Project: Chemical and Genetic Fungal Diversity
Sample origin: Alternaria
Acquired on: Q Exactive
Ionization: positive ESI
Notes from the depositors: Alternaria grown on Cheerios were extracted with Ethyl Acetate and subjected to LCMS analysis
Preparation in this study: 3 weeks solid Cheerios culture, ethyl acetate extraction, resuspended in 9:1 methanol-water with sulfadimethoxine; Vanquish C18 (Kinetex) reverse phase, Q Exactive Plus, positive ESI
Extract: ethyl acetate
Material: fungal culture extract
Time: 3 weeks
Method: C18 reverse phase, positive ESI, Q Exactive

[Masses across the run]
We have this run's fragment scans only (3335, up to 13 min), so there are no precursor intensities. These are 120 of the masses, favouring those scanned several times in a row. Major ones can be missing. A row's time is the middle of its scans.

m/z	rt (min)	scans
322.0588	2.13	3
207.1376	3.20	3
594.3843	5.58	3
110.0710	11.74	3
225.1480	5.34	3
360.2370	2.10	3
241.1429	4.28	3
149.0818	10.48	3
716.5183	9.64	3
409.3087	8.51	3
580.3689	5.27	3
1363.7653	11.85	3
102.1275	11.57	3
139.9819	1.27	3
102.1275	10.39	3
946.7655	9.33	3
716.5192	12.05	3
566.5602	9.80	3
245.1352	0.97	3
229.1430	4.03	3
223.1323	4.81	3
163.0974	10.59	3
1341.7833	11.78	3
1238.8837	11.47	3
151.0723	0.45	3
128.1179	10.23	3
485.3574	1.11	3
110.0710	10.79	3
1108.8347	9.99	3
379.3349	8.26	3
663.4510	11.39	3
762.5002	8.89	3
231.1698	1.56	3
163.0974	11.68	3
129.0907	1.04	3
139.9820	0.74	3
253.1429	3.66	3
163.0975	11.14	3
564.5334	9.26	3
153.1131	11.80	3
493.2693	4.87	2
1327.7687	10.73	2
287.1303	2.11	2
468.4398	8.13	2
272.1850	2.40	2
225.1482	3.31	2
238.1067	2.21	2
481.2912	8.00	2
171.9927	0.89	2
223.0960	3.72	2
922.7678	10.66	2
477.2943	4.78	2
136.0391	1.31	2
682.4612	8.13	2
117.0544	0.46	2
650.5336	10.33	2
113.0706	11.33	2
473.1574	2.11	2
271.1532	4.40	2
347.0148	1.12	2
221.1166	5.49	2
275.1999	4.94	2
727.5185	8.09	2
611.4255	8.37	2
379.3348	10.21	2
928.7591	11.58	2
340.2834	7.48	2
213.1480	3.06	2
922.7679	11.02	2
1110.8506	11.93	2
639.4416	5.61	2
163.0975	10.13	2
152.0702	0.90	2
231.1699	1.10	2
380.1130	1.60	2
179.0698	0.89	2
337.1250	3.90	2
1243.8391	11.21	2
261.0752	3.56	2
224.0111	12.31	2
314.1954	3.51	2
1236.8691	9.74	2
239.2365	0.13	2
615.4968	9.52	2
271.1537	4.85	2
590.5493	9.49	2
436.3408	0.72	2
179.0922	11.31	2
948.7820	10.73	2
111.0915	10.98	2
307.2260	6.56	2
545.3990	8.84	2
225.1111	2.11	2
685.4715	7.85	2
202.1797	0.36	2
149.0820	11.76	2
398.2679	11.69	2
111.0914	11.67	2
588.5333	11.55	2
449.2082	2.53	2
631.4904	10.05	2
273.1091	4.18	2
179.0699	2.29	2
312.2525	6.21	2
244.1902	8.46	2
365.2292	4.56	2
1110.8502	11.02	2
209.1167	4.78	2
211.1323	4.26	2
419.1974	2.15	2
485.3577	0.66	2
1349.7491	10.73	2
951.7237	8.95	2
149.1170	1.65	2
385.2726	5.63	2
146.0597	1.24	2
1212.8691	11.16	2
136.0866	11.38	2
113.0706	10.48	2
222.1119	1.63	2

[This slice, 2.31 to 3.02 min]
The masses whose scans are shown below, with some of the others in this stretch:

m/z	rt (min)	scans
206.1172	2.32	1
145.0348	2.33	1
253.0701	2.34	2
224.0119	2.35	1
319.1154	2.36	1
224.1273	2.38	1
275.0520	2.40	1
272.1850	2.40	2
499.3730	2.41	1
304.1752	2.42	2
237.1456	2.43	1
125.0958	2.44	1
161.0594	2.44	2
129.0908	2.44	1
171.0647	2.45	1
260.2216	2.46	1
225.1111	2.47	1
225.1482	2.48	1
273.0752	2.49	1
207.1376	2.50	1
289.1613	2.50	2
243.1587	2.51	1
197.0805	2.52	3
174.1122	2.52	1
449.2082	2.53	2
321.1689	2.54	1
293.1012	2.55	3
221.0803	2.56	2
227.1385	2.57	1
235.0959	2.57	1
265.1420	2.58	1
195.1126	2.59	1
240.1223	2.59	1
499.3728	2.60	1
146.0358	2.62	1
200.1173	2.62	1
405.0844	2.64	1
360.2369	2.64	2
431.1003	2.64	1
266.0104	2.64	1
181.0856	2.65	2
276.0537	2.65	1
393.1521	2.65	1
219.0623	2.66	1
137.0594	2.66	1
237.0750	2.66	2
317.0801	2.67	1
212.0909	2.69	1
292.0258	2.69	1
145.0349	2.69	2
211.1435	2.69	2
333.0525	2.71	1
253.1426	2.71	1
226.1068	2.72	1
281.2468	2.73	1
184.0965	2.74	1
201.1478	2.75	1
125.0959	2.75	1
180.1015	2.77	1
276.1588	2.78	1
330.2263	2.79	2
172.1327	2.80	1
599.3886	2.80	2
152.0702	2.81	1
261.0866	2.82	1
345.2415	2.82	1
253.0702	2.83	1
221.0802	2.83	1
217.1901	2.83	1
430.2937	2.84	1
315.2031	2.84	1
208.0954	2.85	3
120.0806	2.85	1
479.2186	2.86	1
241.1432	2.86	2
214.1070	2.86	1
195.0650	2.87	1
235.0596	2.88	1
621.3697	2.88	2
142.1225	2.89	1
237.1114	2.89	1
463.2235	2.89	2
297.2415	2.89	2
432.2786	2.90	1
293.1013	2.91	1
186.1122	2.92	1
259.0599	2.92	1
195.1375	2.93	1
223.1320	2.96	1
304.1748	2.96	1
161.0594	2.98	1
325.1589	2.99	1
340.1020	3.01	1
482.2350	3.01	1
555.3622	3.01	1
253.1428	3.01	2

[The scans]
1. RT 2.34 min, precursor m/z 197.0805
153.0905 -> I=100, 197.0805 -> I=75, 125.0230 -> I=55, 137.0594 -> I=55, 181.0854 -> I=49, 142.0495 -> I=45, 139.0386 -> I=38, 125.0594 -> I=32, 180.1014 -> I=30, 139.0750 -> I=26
Composition C10H13O4+; not identified further.
Annotated peaks:
- 125.0230: C6H5O3+ (C4H8O lost)
- 125.0594: C7H9O2+ (C3H4O2 lost)
- 137.0594: C8H9O2+ (C2H4O2 lost)
- 139.0386: C7H7O3+ (C3H6O lost)
- 139.0750: C8H11O2+ (C2H2O2 lost)
- 153.0905: C9H13O2+ (CO2 lost)
- 197.0805: C10H13O4+ precursor

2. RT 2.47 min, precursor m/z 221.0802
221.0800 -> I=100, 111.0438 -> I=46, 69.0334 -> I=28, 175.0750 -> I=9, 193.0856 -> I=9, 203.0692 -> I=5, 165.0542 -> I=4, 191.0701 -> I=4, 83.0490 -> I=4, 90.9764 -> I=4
Composition C12H13O4+; not identified further.
Annotated peaks:
- 69.0334: C4H5O+
- 83.0490: C5H7O+
- 111.0438: C6H7O2+
- 165.0542: C9H9O3+ (C3H4O lost)
- 175.0750: C11H11O2+ (CH2O2 lost)
- 191.0701: C11H11O3+ (CH2O lost)
- 193.0856: C11H13O3+ (CO lost)
- 203.0692: C12H11O3+ (H2O lost)
- 221.0800: C12H13O4+ precursor

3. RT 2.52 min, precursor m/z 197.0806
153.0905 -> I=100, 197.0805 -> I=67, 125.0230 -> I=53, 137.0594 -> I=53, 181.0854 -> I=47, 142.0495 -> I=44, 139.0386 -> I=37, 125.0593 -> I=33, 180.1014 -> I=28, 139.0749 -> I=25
Composition C10H13O4+; not identified further. May be an in-source fragment.
Annotated peaks:
- 125.0230: C6H5O3+ (C4H8O lost)
- 125.0593: C7H9O2+ (C3H4O2 lost)
- 137.0594: C8H9O2+ (C2H4O2 lost)
- 139.0386: C7H7O3+ (C3H6O lost)
- 139.0749: C8H11O2+ (C2H2O2 lost)
- 153.0905: C9H13O2+ (CO2 lost)
- 197.0805: C10H13O4+ precursor

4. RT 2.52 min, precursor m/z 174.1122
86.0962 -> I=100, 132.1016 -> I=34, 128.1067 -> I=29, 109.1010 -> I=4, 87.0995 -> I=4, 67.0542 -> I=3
Putatively N-acetyl-l-leucine (C8H15NO3, [M+H]+): CC(=O)NC(CC(C)C)C(=O)O The spectrum does not separate it from N-Acetyl-D-allo-isoleucine (CCC(C)C(N=C(C)O)C(=O)O).
Annotated peaks:
- 86.0962: C5H12N+ (C3H4O3 lost)
- 128.1067: C7H14NO+ (CH2O2 lost)
- 132.1016: C6H14NO2+ (C2H2O lost)

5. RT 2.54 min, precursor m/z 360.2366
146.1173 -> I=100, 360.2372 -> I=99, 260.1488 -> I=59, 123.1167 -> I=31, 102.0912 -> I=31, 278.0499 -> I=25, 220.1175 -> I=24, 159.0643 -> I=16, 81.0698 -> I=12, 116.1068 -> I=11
Ion C18H34NO6+, likely [M+H]+ of C18H33NO6; structure open.
Annotated peaks:
- 81.0698: C6H9+
- 102.0912: C5H12NO+
- 116.1068: C6H14NO+
- 123.1167: C9H15+
- 146.1173: C7H16NO2+
- 159.0643: C7H11O4+
- 220.1175: C9H18NO5+
- 260.1488: C12H22NO5+
- 360.2372: C18H34NO6+ precursor
Ranked candidates for C18H33NO6 [M+H]+:
- COC(=O)CCC(=O)OCCOCCN1C(C)(C)CC(O)CC1(C)C (in silico) (13%)
- COC(=O)CCC(=O)OC1CC(C)(C)N(OCC(C)(C)O)C(C)(C)C1 (7%)
- not listed (80%)

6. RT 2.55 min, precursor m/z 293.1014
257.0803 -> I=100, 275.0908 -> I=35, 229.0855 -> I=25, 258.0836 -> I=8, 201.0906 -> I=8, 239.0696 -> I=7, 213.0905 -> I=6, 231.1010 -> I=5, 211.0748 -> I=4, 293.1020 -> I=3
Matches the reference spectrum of Altenuene. Formula C15H16O6, ion [M+H]+, structure C12=CC(O)C(O)CC1(C)OC(=O)c1c(O)cc(OC)cc12.
Annotated peaks:
- 201.0906: C13H13O2+ (C2H4O4 lost)
- 211.0748: C14H11O2+
- 213.0905: C14H13O2+ (CH4O4 lost)
- 229.0855: C14H13O3+ (CH2O2 + H2O lost)
- 231.1010: C14H15O3+ (CH2O3 lost)
- 239.0696: C15H11O3+ (3 H2O lost)
- 257.0803: C15H13O4+ (2 H2O lost)
- 275.0908: C15H15O5+ (H2O lost)
- 293.1020: C15H17O6+ precursor

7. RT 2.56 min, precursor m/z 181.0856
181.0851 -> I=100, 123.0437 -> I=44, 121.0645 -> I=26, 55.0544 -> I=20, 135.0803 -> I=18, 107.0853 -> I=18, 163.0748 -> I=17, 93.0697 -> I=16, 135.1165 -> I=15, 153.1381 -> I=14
Composition C10H13O3+; not identified further.
Annotated peaks:
- 55.0544: C4H7+
- 93.0697: C7H9+ (C3H4O3 lost)
- 107.0853: C8H11+ (C2H2O3 lost)
- 121.0645: C8H9O+ (C2H4O2 lost)
- 123.0437: C7H7O2+ (C3H6O lost)
- 135.0803: C9H11O+ (CH2O2 lost)
- 163.0748: C10H11O2+ (H2O lost)
- 181.0851: C10H13O3+ precursor

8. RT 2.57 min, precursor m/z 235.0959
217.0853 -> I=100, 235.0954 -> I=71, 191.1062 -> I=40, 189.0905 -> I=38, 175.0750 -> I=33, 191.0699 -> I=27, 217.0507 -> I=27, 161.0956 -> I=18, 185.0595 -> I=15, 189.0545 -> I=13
Ion C13H15O4+, likely [M+H]+ of C13H14O4; structure open.
Annotated peaks:
- 161.0956: C11H13O+ (C2H2O3 lost)
- 175.0750: C11H11O2+ (C2H4O2 lost)
- 185.0595: C12H9O2+
- 189.0545: C11H9O3+ (C2H6O lost)
- 189.0905: C12H13O2+ (CH2O2 lost)
- 191.0699: C11H11O3+ (C2H4O lost)
- 191.1062: C12H15O2+ (CO2 lost)
- 217.0853: C13H13O3+ (H2O lost)
- 235.0954: C13H15O4+ precursor

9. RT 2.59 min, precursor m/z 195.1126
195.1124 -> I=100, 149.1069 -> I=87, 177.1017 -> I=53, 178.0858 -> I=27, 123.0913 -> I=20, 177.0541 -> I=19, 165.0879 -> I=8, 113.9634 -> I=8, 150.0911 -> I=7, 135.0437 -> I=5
Composition C10H15N2O2+; not identified further.
Annotated peaks:
- 123.0913: C7H11N2+ (C3H4O2 lost)
- 135.0437: C8H7O2+ (C2H8N2 lost)
- 149.1069: C9H13N2+ (CH2O2 lost)
- 150.0911: C9H12NO+ (CH3NO lost)
- 177.1017: C10H13N2O+ (H2O lost)
- 178.0858: C10H12NO2+ (NH3 lost)
- 195.1124: C10H15N2O2+ precursor
Ranked candidates for C10H14N2O2 [M+H]+:
- 3-ethyl-4-(1H-imidazol-5-ylmethyl)oxolan-2-one, CCC1C(=O)OCC1Cc1cnc[nH]1 (11%)
- Laccarin, CC(O)=C1C(O)=NC2C1=NCCC2C (7%)
- 3-(4,5,6,7-tetrahydro-1H-benzimidazol-2-yl)propanoic acid, O=C(O)CCc1nc2c([nH]1)CCCC2 (4%)
- not listed (78%)

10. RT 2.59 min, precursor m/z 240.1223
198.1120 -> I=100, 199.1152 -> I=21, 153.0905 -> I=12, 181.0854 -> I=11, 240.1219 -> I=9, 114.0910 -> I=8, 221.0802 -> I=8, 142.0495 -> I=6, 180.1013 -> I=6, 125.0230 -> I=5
Ion C12H18NO4+, likely [M+H]+ of C12H17NO4; structure open.
Annotated peaks:
- 114.0910: C6H12NO+
- 125.0230: C6H5O3+
- 142.0495: C6H8NO3+ (C6H10O lost)
- 153.0905: C9H13O2+ (C3H5NO2 lost)
- 180.1013: C10H14NO2+ (C2H4O2 lost)
- 181.0854: C10H13O3+ (C2H5NO lost)
- 198.1120: C10H16NO3+ (C2H2O lost)
- 240.1219: C12H18NO4+ precursor

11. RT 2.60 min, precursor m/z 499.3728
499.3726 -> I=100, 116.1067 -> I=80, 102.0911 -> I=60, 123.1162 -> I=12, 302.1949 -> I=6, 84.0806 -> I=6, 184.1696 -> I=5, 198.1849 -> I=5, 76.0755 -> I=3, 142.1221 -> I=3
Ion C27H51N2O6+, likely [M+H]+ of C27H50N2O6; structure open.
Annotated peaks:
- 84.0806: C5H10N+
- 102.0911: C5H12NO+
- 116.1067: C6H14NO+
- 123.1162: C9H15+
- 184.1696: C11H22NO+
- 198.1849: C12H24NO+
- 302.1949: C15H28NO5+
- 499.3726: C27H51N2O6+ precursor

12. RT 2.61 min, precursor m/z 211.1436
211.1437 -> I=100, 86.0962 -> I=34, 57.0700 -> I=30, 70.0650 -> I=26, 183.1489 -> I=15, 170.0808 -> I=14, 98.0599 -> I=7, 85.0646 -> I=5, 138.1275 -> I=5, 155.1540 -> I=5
Ion C11H19N2O2+, likely [M+H]+ of C11H18N2O2; structure open. Class: Carboxylic acids and derivatives.
Annotated peaks:
- 57.0700: C4H9+
- 70.0650: C4H8N+
- 85.0646: C5H9O+
- 86.0962: C5H12N+
- 98.0599: C5H8NO+
- 138.1275: C9H16N+ (C2H3NO2 lost)
- 155.1540: C9H19N2+ (C2O2 lost)
- 183.1489: C10H19N2O+ (CO lost)
- 211.1437: C11H19N2O2+ precursor
Ranked candidates for C11H18N2O2 [M+H]+:
- Cyclo(proline-leucine), CC(C)CC1NC(=O)C2CCCN2C1=O (29%)
- CC(C)CC1C(=O)NC2CCCN2C1=O (4%)
- not listed (67%)

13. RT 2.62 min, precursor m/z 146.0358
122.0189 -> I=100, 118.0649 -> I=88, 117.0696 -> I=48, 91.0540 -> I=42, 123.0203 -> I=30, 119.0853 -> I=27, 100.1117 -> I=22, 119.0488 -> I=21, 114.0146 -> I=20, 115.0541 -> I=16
Not annotated.

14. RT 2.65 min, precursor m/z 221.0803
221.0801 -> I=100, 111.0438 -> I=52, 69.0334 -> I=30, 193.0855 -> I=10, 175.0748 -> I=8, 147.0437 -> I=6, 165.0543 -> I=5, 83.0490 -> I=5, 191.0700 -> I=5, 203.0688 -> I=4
Composition C12H13O4+; not identified further.
Annotated peaks:
- 69.0334: C4H5O+
- 83.0490: C5H7O+
- 111.0438: C6H7O2+
- 147.0437: C9H7O2+ (C3H6O2 lost)
- 165.0543: C9H9O3+ (C3H4O lost)
- 175.0748: C11H11O2+ (CH2O2 lost)
- 191.0700: C11H11O3+ (CH2O lost)
- 193.0855: C11H13O3+ (CO lost)
- 203.0688: C12H11O3+ (H2O lost)
- 221.0801: C12H13O4+ precursor

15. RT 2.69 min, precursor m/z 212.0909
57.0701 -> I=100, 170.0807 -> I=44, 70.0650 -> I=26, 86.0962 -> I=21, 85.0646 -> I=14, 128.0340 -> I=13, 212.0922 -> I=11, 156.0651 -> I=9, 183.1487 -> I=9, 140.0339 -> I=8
Composition C10H14NO4+; not identified further.
Annotated peaks:
- 57.0701: C4H9+
- 70.0650: C4H8N+
- 85.0646: C5H9O+
- 128.0340: C5H6NO3+ (C5H8O lost)
- 140.0339: C6H6NO3+ (C4H8O lost)
- 156.0651: C7H10NO3+ (C3H4O lost)
- 170.0807: C8H12NO3+ (C2H2O lost)
- 212.0922: C10H14NO4+ precursor

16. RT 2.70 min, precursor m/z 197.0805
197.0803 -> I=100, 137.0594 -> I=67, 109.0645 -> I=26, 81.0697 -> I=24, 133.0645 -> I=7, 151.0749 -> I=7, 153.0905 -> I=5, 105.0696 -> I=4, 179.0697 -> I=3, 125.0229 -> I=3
Level 3: related to the [M+H]+ ion of Terrein, CCCC1CC(=O)C(=O)C1=O, with +C2H2O (+42.0106 Da). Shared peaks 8, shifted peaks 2. Formula C10H12O4, [M+H]+. Probably an acetyl group added; the site is not known. The link is tentative.
Annotated peaks:
- 81.0697: C6H9+
- 109.0645: C7H9O+ (C3H4O3 lost)
- 133.0645: C9H9O+ (CH2O2 + H2O lost)
- 137.0594: C8H9O2+ (C2H4O2 lost)
- 151.0749: C9H11O2+ (CH2O2 lost)
- 179.0697: C10H11O3+ (H2O lost)
- 197.0803: C10H13O4+ precursor

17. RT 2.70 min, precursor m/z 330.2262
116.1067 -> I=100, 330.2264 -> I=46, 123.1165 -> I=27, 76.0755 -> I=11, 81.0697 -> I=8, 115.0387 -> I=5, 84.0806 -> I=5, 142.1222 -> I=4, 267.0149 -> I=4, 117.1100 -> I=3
Ion C17H32NO5+, likely [M+H]+ of C17H31NO5; structure open.
Annotated peaks:
- 76.0755: C3H10NO+
- 81.0697: C6H9+
- 84.0806: C5H10N+
- 115.0387: C5H7O3+
- 116.1067: C6H14NO+
- 123.1165: C9H15+
- 142.1222: C8H16NO+
- 330.2264: C17H32NO5+ precursor
Ranked candidates for C17H31NO5 [M+H]+:
- COCCN1C(C)(C)CC(OC(=O)CCCC(=O)O)CC1(C)C (in silico) (9%)
- COCCN1C(C)(C)CC(OC(=O)CCC(=O)OC)CC1(C)C (in silico) (6%)
- not listed (85%)

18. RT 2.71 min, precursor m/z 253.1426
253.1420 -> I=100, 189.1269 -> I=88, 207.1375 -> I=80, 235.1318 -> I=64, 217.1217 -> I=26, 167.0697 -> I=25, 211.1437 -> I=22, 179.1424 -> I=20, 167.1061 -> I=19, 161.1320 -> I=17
Ion C14H21O4+, likely [M+H]+ of C14H20O4; structure open.
Annotated peaks:
- 161.1320: C12H17+ (C2H4O4 lost)
- 167.0697: C9H11O3+ (C5H10O lost)
- 167.1061: C10H15O2+ (C4H6O2 lost)
- 179.1424: C12H19O+ (C2H2O3 lost)
- 189.1269: C13H17O+ (CH2O2 + H2O lost)
- 207.1375: C13H19O2+ (CH2O2 lost)
- 217.1217: C14H17O2+ (2 H2O lost)
- 235.1318: C14H19O3+ (H2O lost)
- 253.1420: C14H21O4+ precursor

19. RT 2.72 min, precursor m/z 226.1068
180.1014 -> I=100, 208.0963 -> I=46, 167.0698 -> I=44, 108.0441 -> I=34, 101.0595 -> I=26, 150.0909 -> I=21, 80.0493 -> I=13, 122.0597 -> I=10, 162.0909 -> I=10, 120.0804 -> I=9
Ion C11H16NO4+, likely [M+H]+ of C11H15NO4; structure open.
Annotated peaks:
- 80.0493: C5H6N+
- 101.0595: C5H9O2+
- 108.0441: C6H6NO+
- 120.0804: C8H10N+
- 122.0597: C7H8NO+
- 150.0909: C9H12NO+ (C2H4O3 lost)
- 162.0909: C10H12NO+ (CH2O2 + H2O lost)
- 167.0698: C9H11O3+ (C2H5NO lost)
- 180.1014: C10H14NO2+ (CH2O2 lost)
- 208.0963: C11H14NO3+ (H2O lost)
Ranked candidates for C11H15NO4 [M+H]+:
- 5-[2-formyl-5-(hydroxymethyl)pyrrol-1-yl]pentanoic acid, O=Cc1ccc(CO)n1CCCCC(=O)O (in silico) (11%)
- not listed (89%)

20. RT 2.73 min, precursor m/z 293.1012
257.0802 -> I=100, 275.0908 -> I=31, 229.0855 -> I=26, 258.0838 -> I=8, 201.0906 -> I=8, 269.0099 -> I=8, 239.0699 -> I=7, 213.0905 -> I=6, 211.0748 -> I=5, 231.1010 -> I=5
Level 2: Altenuene | C15H16O6 | [M+H]+ | COc1cc(O)c2c(c1)C1=CC(O)C(O)CC1(C)OC2=O.
Annotated peaks:
- 201.0906: C13H13O2+ (C2H4O4 lost)
- 211.0748: C14H11O2+
- 213.0905: C14H13O2+ (CH4O4 lost)
- 229.0855: C14H13O3+ (CH2O2 + H2O lost)
- 231.1010: C14H15O3+ (CH2O3 lost)
- 239.0699: C15H11O3+ (3 H2O lost)
- 257.0802: C15H13O4+ (2 H2O lost)
- 275.0908: C15H15O5+ (H2O lost)

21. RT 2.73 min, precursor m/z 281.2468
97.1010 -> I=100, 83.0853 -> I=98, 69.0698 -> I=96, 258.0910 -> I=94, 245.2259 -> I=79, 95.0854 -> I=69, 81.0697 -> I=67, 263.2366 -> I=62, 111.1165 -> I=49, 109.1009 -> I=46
Composition C18H33O2+; not identified further.
Annotated peaks:
- 69.0698: C5H9+
- 81.0697: C6H9+
- 83.0853: C6H11+
- 95.0854: C7H11+
- 97.1010: C7H13+
- 109.1009: C8H13+
- 111.1165: C8H15+
- 245.2259: C18H29+ (2 H2O lost)
- 263.2366: C18H31O+ (H2O lost)

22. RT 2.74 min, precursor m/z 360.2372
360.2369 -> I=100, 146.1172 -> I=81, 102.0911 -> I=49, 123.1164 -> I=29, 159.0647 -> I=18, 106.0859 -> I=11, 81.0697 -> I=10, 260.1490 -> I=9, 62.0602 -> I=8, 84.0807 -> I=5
Ion C18H34NO6+, likely [M+H]+ of C18H33NO6; structure open.
Annotated peaks:
- 62.0602: C2H8NO+
- 81.0697: C6H9+
- 84.0807: C5H10N+
- 102.0911: C5H12NO+
- 106.0859: C4H12NO2+
- 123.1164: C9H15+
- 146.1172: C7H16NO2+
- 159.0647: C7H11O4+
- 260.1490: C12H22NO5+
- 360.2369: C18H34NO6+ precursor
Ranked candidates for C18H33NO6 [M+H]+:
- COC(=O)CCC(=O)OC1CC(C)(C)N(OCC(C)(C)O)C(C)(C)C1 (4%)
- CC(C)(O)CON1C(C)(C)CC(OC(=O)CCCC(=O)O)CC1(C)C (3%)
- CC1(C)CC(O)CC(C)(C)N1CCOCCOC(=O)CCCC(=O)O (in silico) (3%)
- not listed (90%)

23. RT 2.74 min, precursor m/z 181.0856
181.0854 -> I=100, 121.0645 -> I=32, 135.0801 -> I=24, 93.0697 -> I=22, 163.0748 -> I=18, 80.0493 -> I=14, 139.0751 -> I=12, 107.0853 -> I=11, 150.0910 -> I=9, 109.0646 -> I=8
Composition C10H13O3+; not identified further.
Annotated peaks:
- 93.0697: C7H9+ (C3H4O3 lost)
- 107.0853: C8H11+ (C2H2O3 lost)
- 109.0646: C7H9O+ (C3H4O2 lost)
- 121.0645: C8H9O+ (C2H4O2 lost)
- 135.0801: C9H11O+ (CH2O2 lost)
- 139.0751: C8H11O2+ (C2H2O lost)
- 163.0748: C10H11O2+ (H2O lost)
- 181.0854: C10H13O3+ precursor

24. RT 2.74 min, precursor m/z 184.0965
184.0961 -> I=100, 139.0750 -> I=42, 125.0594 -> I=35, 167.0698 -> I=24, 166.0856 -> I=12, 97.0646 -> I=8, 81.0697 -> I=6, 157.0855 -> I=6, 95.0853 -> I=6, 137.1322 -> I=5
Ion C9H14NO3+, likely [M+H]+ of C9H13NO3; structure open.
Annotated peaks:
- 81.0697: C6H9+
- 95.0853: C7H11+ (C2H3NO3 lost)
- 97.0646: C6H9O+ (C3H5NO2 lost)
- 125.0594: C7H9O2+ (C2H5NO lost)
- 139.0750: C8H11O2+ (CH3NO lost)
- 157.0855: C8H13O3+ (HCN lost)
- 166.0856: C9H12NO2+ (H2O lost)
- 167.0698: C9H11O3+ (NH3 lost)
- 184.0961: C9H14NO3+ precursor
Ranked candidates for C9H13NO3 [M+H]+:
- 3-Aipta, CC(=O)C1=C(O)C(C(C)C)NC1=O (15%)
- not listed (85%)

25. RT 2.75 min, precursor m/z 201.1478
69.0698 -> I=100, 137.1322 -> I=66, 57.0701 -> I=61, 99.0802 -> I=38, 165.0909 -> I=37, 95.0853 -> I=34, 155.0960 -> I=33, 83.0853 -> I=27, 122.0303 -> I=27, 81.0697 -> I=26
Composition C11H21O3+; not identified further.
Annotated peaks:
- 57.0701: C4H9+
- 69.0698: C5H9+
- 81.0697: C6H9+
- 83.0853: C6H11+
- 95.0853: C7H11+
- 99.0802: C6H11O+
- 137.1322: C10H17+ (CH2O2 + H2O lost)
Ranked candidates for C11H20O3 [M+H]+:
- 9-acetyl pelargonic acid, CC(=O)CCCCCCCCC(=O)O (14%)
- 8-(3-methyloxiran-2-yl)octanoic acid, CC1OC1CCCCCCCC(=O)O (4%)
- not listed (82%)

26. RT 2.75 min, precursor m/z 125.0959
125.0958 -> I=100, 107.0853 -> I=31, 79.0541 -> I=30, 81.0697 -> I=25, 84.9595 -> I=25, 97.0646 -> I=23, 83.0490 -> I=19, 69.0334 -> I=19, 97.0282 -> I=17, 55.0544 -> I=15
Composition C8H13O+; not identified further.
Annotated peaks:
- 55.0544: C4H7+ (C4H6O lost)
- 69.0334: C4H5O+ (C4H8 lost)
- 79.0541: C6H7+ (C2H6O lost)
- 81.0697: C6H9+ (C2H4O lost)
- 83.0490: C5H7O+ (C3H6 lost)
- 97.0646: C6H9O+ (C2H4 lost)
- 107.0853: C8H11+ (H2O lost)
- 125.0958: C8H13O+ precursor

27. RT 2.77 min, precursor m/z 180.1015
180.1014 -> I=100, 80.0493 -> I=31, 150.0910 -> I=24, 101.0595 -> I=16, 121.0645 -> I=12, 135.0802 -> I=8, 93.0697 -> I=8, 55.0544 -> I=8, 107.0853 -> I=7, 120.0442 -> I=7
Composition C10H14NO2+; not identified further.
Annotated peaks:
- 55.0544: C4H7+
- 80.0493: C5H6N+
- 93.0697: C7H9+ (C3H5NO2 lost)
- 101.0595: C5H9O2+ (C5H5N lost)
- 107.0853: C8H11+ (C2H3NO2 lost)
- 120.0442: C7H6NO+ (C3H8O lost)
- 121.0645: C8H9O+ (C2H5NO lost)
- 135.0802: C9H11O+ (CH3NO lost)
- 150.0910: C9H12NO+ (CH2O lost)
- 180.1014: C10H14NO2+ precursor

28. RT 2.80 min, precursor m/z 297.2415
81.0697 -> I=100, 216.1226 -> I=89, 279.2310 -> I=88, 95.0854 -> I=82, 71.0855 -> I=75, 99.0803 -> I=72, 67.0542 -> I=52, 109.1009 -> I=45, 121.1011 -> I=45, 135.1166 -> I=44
Composition C18H33O3+; not identified further.
Annotated peaks:
- 67.0542: C5H7+
- 71.0855: C5H11+
- 81.0697: C6H9+
- 95.0854: C7H11+
- 99.0803: C6H11O+
- 109.1009: C8H13+
- 121.1011: C9H13+
- 135.1166: C10H15+
- 279.2310: C18H31O2+ (H2O lost)

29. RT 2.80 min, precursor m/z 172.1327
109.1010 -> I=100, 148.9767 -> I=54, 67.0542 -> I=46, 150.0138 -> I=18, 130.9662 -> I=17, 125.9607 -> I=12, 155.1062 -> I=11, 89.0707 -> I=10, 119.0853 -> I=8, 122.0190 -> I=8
Ion C9H18NO2+, likely [M+NH4]+ of C9H14O2; structure open.
Annotated peaks:
- 67.0542: C5H7+
- 109.1010: C8H13+ (CH5NO2 lost)
- 119.0853: C9H11+ (2 H2O + NH3 lost)
- 155.1062: C9H15O2+ (NH3 lost)

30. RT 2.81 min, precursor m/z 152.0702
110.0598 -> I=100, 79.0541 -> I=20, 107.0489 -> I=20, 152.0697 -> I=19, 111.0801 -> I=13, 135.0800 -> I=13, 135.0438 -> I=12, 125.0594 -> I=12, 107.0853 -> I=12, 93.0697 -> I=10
Composition C8H10NO2+; not identified further.
Annotated peaks:
- 79.0541: C6H7+ (C2H3NO2 lost)
- 93.0697: C7H9+ (CHNO2 lost)
- 107.0489: C7H7O+ (CH3NO lost)
- 110.0598: C6H8NO+ (C2H2O lost)
- 125.0594: C7H9O2+ (HCN lost)
- 135.0438: C8H7O2+ (NH3 lost)
- 152.0697: C8H10NO2+ precursor

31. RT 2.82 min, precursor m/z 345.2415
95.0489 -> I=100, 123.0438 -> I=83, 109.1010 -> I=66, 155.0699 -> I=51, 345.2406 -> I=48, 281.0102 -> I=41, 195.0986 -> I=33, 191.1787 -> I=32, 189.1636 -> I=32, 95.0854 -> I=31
Composition C22H33O3+; not identified further. Class: Prenol lipids.
Annotated peaks:
- 95.0489: C6H7O+
- 95.0854: C7H11+
- 109.1010: C8H13+
- 123.0438: C7H7O2+
- 155.0699: C8H11O3+
- 189.1636: C14H21+
- 191.1787: C14H23+
- 345.2406: C22H33O3+ precursor

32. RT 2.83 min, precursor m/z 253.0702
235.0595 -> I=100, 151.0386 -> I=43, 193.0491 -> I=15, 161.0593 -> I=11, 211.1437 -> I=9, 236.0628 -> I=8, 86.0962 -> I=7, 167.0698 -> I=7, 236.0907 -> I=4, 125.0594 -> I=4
Ion C12H13O6+, likely [M+H]+ of C12H12O6; structure open.
Annotated peaks:
- 151.0386: C8H7O3+
- 161.0593: C10H9O2+ (C2H4O4 lost)
- 167.0698: C9H11O3+ (C3H2O3 lost)
- 193.0491: C10H9O4+ (C2H4O2 lost)
- 235.0595: C12H11O5+ (H2O lost)
Ranked candidates for C12H12O6 [M+H]+:
- Cc1cc(O)cc2c1C(=O)CC(O)(CC(=O)O)O2 (in silico) (10%)
- 5-(2,4-dihydroxy-6-methylphenyl)-3,5-dioxopentanoic acid, Cc1cc(O)cc(O)c1C(=O)CC(=O)CC(=O)O (6%)
- CC1(O)CC(=O)c2c(CC(=O)O)cc(O)cc2O1 (in silico) (6%)
- not listed (78%)

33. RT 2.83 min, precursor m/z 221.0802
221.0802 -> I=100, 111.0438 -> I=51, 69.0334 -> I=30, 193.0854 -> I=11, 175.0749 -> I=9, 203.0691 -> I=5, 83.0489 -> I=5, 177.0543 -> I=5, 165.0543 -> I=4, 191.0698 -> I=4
Composition C12H13O4+; not identified further.
Annotated peaks:
- 69.0334: C4H5O+
- 83.0489: C5H7O+
- 111.0438: C6H7O2+
- 165.0543: C9H9O3+ (C3H4O lost)
- 175.0749: C11H11O2+ (CH2O2 lost)
- 177.0543: C10H9O3+ (C2H4O lost)
- 191.0698: C11H11O3+ (CH2O lost)
- 193.0854: C11H13O3+ (CO lost)
- 203.0691: C12H11O3+ (H2O lost)
- 221.0802: C12H13O4+ precursor

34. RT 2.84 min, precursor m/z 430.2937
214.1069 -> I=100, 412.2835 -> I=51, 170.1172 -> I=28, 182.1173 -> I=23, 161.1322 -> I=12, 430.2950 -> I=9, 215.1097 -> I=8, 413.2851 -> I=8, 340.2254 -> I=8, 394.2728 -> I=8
Level 2: C26H39NO4 | [M+H]+ | CCC(C)c1c(O)c(C(=O)C2C3C(C)CC(C)CC3C=CC2C2(C)OC2C)c(O)n1C.
Annotated peaks:
- 161.1322: C12H17+
- 170.1172: C9H16NO2+
- 182.1173: C10H16NO2+
- 214.1069: C10H16NO4+
- 340.2254: C22H30NO2+ (C4H10O2 lost)
- 394.2728: C26H36NO2+ (2 H2O lost)
- 412.2835: C26H38NO3+ (H2O lost)
- 430.2950: C26H40NO4+ precursor

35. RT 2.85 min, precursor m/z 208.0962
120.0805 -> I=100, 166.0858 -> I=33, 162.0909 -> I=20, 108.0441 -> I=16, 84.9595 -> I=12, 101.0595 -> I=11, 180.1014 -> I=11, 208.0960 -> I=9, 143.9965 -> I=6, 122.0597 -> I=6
[M+H]+ of C11H13NO3. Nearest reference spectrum N-acetylphenylalanine, CC(=O)NC(Cc1ccccc1)C(=O)O; the fit is partial, so an isomer is as likely.
Annotated peaks:
- 120.0805: C8H10N+ (C3H4O3 lost)
- 162.0909: C10H12NO+ (CH2O2 lost)
- 166.0858: C9H12NO2+ (C2H2O lost)
- 208.0960: C11H14NO3+ precursor

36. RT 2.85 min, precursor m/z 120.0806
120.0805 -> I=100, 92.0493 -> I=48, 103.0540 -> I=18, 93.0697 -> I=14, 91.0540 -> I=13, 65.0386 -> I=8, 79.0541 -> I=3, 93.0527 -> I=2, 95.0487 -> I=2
Composition C8H10N+; not identified further.
Annotated peaks:
- 65.0386: C5H5+ (C3H5N lost)
- 79.0541: C6H7+ (C2H3N lost)
- 91.0540: C7H7+ (CH3N lost)
- 92.0493: C6H6N+ (C2H4 lost)
- 93.0697: C7H9+ (HCN lost)
- 103.0540: C8H7+ (NH3 lost)
- 120.0805: C8H10N+ precursor

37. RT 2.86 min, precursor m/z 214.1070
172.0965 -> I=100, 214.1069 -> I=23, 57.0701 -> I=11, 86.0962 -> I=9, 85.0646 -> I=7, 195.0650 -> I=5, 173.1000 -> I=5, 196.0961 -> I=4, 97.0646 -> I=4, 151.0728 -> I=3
Composition C10H16NO4+; not identified further.
Annotated peaks:
- 57.0701: C4H9+
- 85.0646: C5H9O+
- 86.0962: C5H12N+
- 172.0965: C8H14NO3+ (C2H2O lost)
- 214.1069: C10H16NO4+ precursor

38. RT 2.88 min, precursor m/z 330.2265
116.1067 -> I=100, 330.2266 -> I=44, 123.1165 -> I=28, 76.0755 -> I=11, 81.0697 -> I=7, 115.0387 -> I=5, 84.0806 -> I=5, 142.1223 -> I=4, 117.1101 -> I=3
Ion C17H32NO5+, likely [M+H]+ of C17H31NO5; structure open. Class: Fatty Acyls.
Annotated peaks:
- 76.0755: C3H10NO+
- 81.0697: C6H9+
- 84.0806: C5H10N+
- 115.0387: C5H7O3+
- 116.1067: C6H14NO+
- 123.1165: C9H15+
- 142.1223: C8H16NO+
- 330.2266: C17H32NO5+ precursor
Ranked candidates for C17H31NO5 [M+H]+:
- COCCN1C(C)(C)CC(OC(=O)CCCC(=O)O)CC1(C)C (in silico) (9%)
- COCCN1C(C)(C)CC(OC(=O)CCC(=O)OC)CC1(C)C (in silico) (6%)
- not listed (85%)

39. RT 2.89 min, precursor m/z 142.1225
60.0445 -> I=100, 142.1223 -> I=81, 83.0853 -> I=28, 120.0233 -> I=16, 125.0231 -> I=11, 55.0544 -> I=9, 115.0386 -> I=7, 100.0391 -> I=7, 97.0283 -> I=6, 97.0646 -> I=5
Ion C8H16NO+, likely [M+H]+ of C8H15NO; structure open.
Annotated peaks:
- 55.0544: C4H7+ (C4H9NO lost)
- 60.0445: C2H6NO+ (C6H10 lost)
- 83.0853: C6H11+ (C2H5NO lost)
- 97.0646: C6H9O+ (C2H7N lost)
- 142.1223: C8H16NO+ precursor
Ranked candidates for C8H15NO [M+H]+:
- N-Cyclohexylacetamide, CC(=O)NC1CCCCC1 (47%)
- not listed (53%)

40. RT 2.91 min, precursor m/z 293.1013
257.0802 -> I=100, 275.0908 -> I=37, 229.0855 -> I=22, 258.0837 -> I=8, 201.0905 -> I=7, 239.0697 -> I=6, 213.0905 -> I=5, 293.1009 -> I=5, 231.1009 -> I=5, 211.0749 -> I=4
Level 2: Altenuene | C15H16O6 | [M+H]+ | COc1cc(O)c2c(c1)C1=CC(O)C(O)CC1(C)OC2=O.
Annotated peaks:
- 201.0905: C13H13O2+ (C2H4O4 lost)
- 211.0749: C14H11O2+
- 213.0905: C14H13O2+ (CH4O4 lost)
- 229.0855: C14H13O3+ (CH2O2 + H2O lost)
- 231.1009: C14H15O3+ (CH2O3 lost)
- 239.0697: C15H11O3+ (3 H2O lost)
- 257.0802: C15H13O4+ (2 H2O lost)
- 275.0908: C15H15O5+ (H2O lost)
- 293.1009: C15H17O6+ precursor

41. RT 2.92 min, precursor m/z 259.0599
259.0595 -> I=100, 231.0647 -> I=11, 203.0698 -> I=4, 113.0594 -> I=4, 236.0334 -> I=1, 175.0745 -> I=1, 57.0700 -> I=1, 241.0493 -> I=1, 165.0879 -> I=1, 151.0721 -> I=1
Ion C14H11O5+, likely [M+H]+ of C14H10O5; structure open.
Annotated peaks:
- 175.0745: C11H11O2+ (C3O3 lost)
- 203.0698: C12H11O3+ (C2O2 lost)
- 231.0647: C13H11O4+ (CO lost)
- 241.0493: C14H9O4+ (H2O lost)
- 259.0595: C14H11O5+ precursor
Ranked candidates for C14H10O5 [M+H]+:
- CC1=CC(=C2C(=O)Oc3cc(C)c(O)cc32)OC1=O (8%)
- Alternariol, Cc1cc(O)cc2oc(=O)c3c(O)cc(O)cc3c12 (4%)
- not listed (88%)

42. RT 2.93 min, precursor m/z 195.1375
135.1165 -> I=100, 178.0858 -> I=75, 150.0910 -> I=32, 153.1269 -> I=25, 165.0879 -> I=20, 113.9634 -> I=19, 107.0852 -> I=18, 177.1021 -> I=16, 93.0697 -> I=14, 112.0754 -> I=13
Composition C12H19O2+; not identified further.

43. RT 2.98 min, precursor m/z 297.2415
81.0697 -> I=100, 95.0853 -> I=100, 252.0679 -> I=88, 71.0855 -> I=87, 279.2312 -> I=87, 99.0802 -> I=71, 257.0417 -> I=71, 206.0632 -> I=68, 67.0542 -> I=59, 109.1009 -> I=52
Composition C18H33O3+; not identified further.
Annotated peaks:
- 67.0542: C5H7+
- 71.0855: C5H11+
- 81.0697: C6H9+
- 95.0853: C7H11+
- 99.0802: C6H11O+
- 109.1009: C8H13+
- 279.2312: C18H31O2+ (H2O lost)

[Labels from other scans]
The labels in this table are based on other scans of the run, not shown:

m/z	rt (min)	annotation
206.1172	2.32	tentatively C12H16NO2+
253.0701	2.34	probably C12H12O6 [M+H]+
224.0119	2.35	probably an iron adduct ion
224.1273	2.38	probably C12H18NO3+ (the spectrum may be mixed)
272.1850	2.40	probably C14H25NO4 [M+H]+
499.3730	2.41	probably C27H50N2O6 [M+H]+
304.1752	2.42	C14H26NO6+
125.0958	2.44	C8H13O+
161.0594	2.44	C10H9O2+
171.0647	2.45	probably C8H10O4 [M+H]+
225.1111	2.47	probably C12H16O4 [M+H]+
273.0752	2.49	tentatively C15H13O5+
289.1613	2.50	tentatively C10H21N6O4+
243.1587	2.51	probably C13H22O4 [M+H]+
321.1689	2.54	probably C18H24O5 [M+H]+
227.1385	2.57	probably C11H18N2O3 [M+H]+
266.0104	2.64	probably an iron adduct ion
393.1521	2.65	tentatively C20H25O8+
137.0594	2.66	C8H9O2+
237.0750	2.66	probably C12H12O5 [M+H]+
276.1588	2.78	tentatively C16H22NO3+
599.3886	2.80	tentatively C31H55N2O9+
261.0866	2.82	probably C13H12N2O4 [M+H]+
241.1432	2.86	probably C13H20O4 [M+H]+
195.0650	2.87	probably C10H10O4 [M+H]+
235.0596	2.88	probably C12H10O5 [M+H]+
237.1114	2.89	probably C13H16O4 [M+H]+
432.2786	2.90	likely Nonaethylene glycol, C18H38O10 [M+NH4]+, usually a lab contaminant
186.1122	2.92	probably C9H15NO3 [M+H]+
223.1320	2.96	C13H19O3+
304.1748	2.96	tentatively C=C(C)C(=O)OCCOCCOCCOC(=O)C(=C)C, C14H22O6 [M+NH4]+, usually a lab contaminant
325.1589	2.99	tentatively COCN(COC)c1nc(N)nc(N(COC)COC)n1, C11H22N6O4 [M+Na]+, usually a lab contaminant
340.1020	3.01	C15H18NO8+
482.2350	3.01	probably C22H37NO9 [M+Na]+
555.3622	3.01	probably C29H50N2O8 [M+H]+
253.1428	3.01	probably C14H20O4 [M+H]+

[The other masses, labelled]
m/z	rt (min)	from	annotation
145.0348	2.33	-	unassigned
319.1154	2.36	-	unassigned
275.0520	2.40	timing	probably [M+Na]+ of the molecule that gives 253.0701 (C12H12O6)
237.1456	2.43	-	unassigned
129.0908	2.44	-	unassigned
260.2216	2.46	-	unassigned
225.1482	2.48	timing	probably [M+H-H2O]+ of the molecule that gives 243.1587 (C13H22O4)
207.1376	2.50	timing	probably [M+H-2H2O]+ of the molecule that gives 243.1587 (C13H22O4)
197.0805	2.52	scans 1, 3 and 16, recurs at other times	probably C10H12O4 [M+H]+ (perhaps background, or a peak's tail)
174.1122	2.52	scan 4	putatively N-acetyl-l-leucine or an isomer, C8H15NO3 [M+H]+
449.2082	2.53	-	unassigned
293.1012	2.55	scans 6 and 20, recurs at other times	putatively Altenuene, C15H16O6 [M+H]+ (perhaps background, or a peak's tail)
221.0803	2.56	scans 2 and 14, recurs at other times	C12H13O4+ (perhaps background, or a peak's tail)
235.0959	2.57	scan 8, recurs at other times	probably C13H14O4 [M+H]+ (perhaps background, or a peak's tail)
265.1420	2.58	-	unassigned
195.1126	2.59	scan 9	C10H15N2O2+
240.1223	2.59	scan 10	probably C12H17NO4 [M+H]+
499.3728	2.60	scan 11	probably C27H50N2O6 [M+H]+
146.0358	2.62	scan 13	unassigned
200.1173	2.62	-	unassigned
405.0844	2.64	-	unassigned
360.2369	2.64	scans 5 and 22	probably C18H33NO6 [M+H]+
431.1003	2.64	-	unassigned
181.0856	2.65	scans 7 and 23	C10H13O3+
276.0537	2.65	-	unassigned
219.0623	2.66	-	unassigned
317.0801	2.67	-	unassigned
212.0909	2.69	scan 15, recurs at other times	C10H14NO4+ (perhaps background, or a peak's tail)
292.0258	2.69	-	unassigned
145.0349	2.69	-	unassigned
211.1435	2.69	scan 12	probably C11H18N2O2 [M+H]+
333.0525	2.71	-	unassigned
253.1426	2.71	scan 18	probably C14H20O4 [M+H]+
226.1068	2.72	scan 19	probably C11H15NO4 [M+H]+
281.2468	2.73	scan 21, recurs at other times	C18H33O2+ (perhaps background, or a peak's tail)
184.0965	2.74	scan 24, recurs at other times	probably C9H13NO3 [M+H]+ (perhaps background, or a peak's tail)
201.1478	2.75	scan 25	C11H21O3+
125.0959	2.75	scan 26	C8H13O+
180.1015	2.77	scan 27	C10H14NO2+
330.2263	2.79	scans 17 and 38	probably C17H31NO5 [M+H]+
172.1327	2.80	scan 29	probably C9H14O2 [M+NH4]+
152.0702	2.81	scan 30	C8H10NO2+
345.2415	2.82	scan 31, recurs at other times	C22H33O3+ (perhaps background, or a peak's tail)
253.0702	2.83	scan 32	probably C12H12O6 [M+H]+
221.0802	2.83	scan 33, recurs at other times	C12H13O4+ (perhaps background, or a peak's tail)
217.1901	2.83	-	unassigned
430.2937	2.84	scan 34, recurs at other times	putatively CCC(C)c1c(O)c(C(=O)C2C3C(C)CC(C)CC3C=CC2C2(C)OC2C)c(O)n1C, C26H39NO4 [M+H]+ (perhaps background, or a peak's tail)
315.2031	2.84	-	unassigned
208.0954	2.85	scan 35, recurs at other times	tentatively N-acetylphenylalanine or an isomer, C11H13NO3 [M+H]+ (perhaps background, or a peak's tail)
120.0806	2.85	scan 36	C8H10N+
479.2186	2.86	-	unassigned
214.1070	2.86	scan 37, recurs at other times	C10H16NO4+ (perhaps background, or a peak's tail)
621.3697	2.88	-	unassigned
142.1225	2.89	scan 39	probably C8H15NO [M+H]+
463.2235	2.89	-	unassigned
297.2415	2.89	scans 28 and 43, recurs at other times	C18H33O3+ (perhaps background, or a peak's tail)
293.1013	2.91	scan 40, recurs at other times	putatively Altenuene, C15H16O6 [M+H]+ (perhaps background, or a peak's tail)
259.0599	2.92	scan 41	probably C14H10O5 [M+H]+
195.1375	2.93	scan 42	probably C12H19O2+
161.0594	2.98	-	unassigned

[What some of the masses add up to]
- At 2.34 min, 2 masses probably come from one molecule, C12H12O6: 253.0701 [M+H]+ and 275.0520 [M+Na]+.
- At 2.51 min, 3 masses probably come from one molecule, C13H22O4: 243.1587 [M+H]+, 225.1482 [M+H-H2O]+ and 207.1376 [M+H-2H2O]+.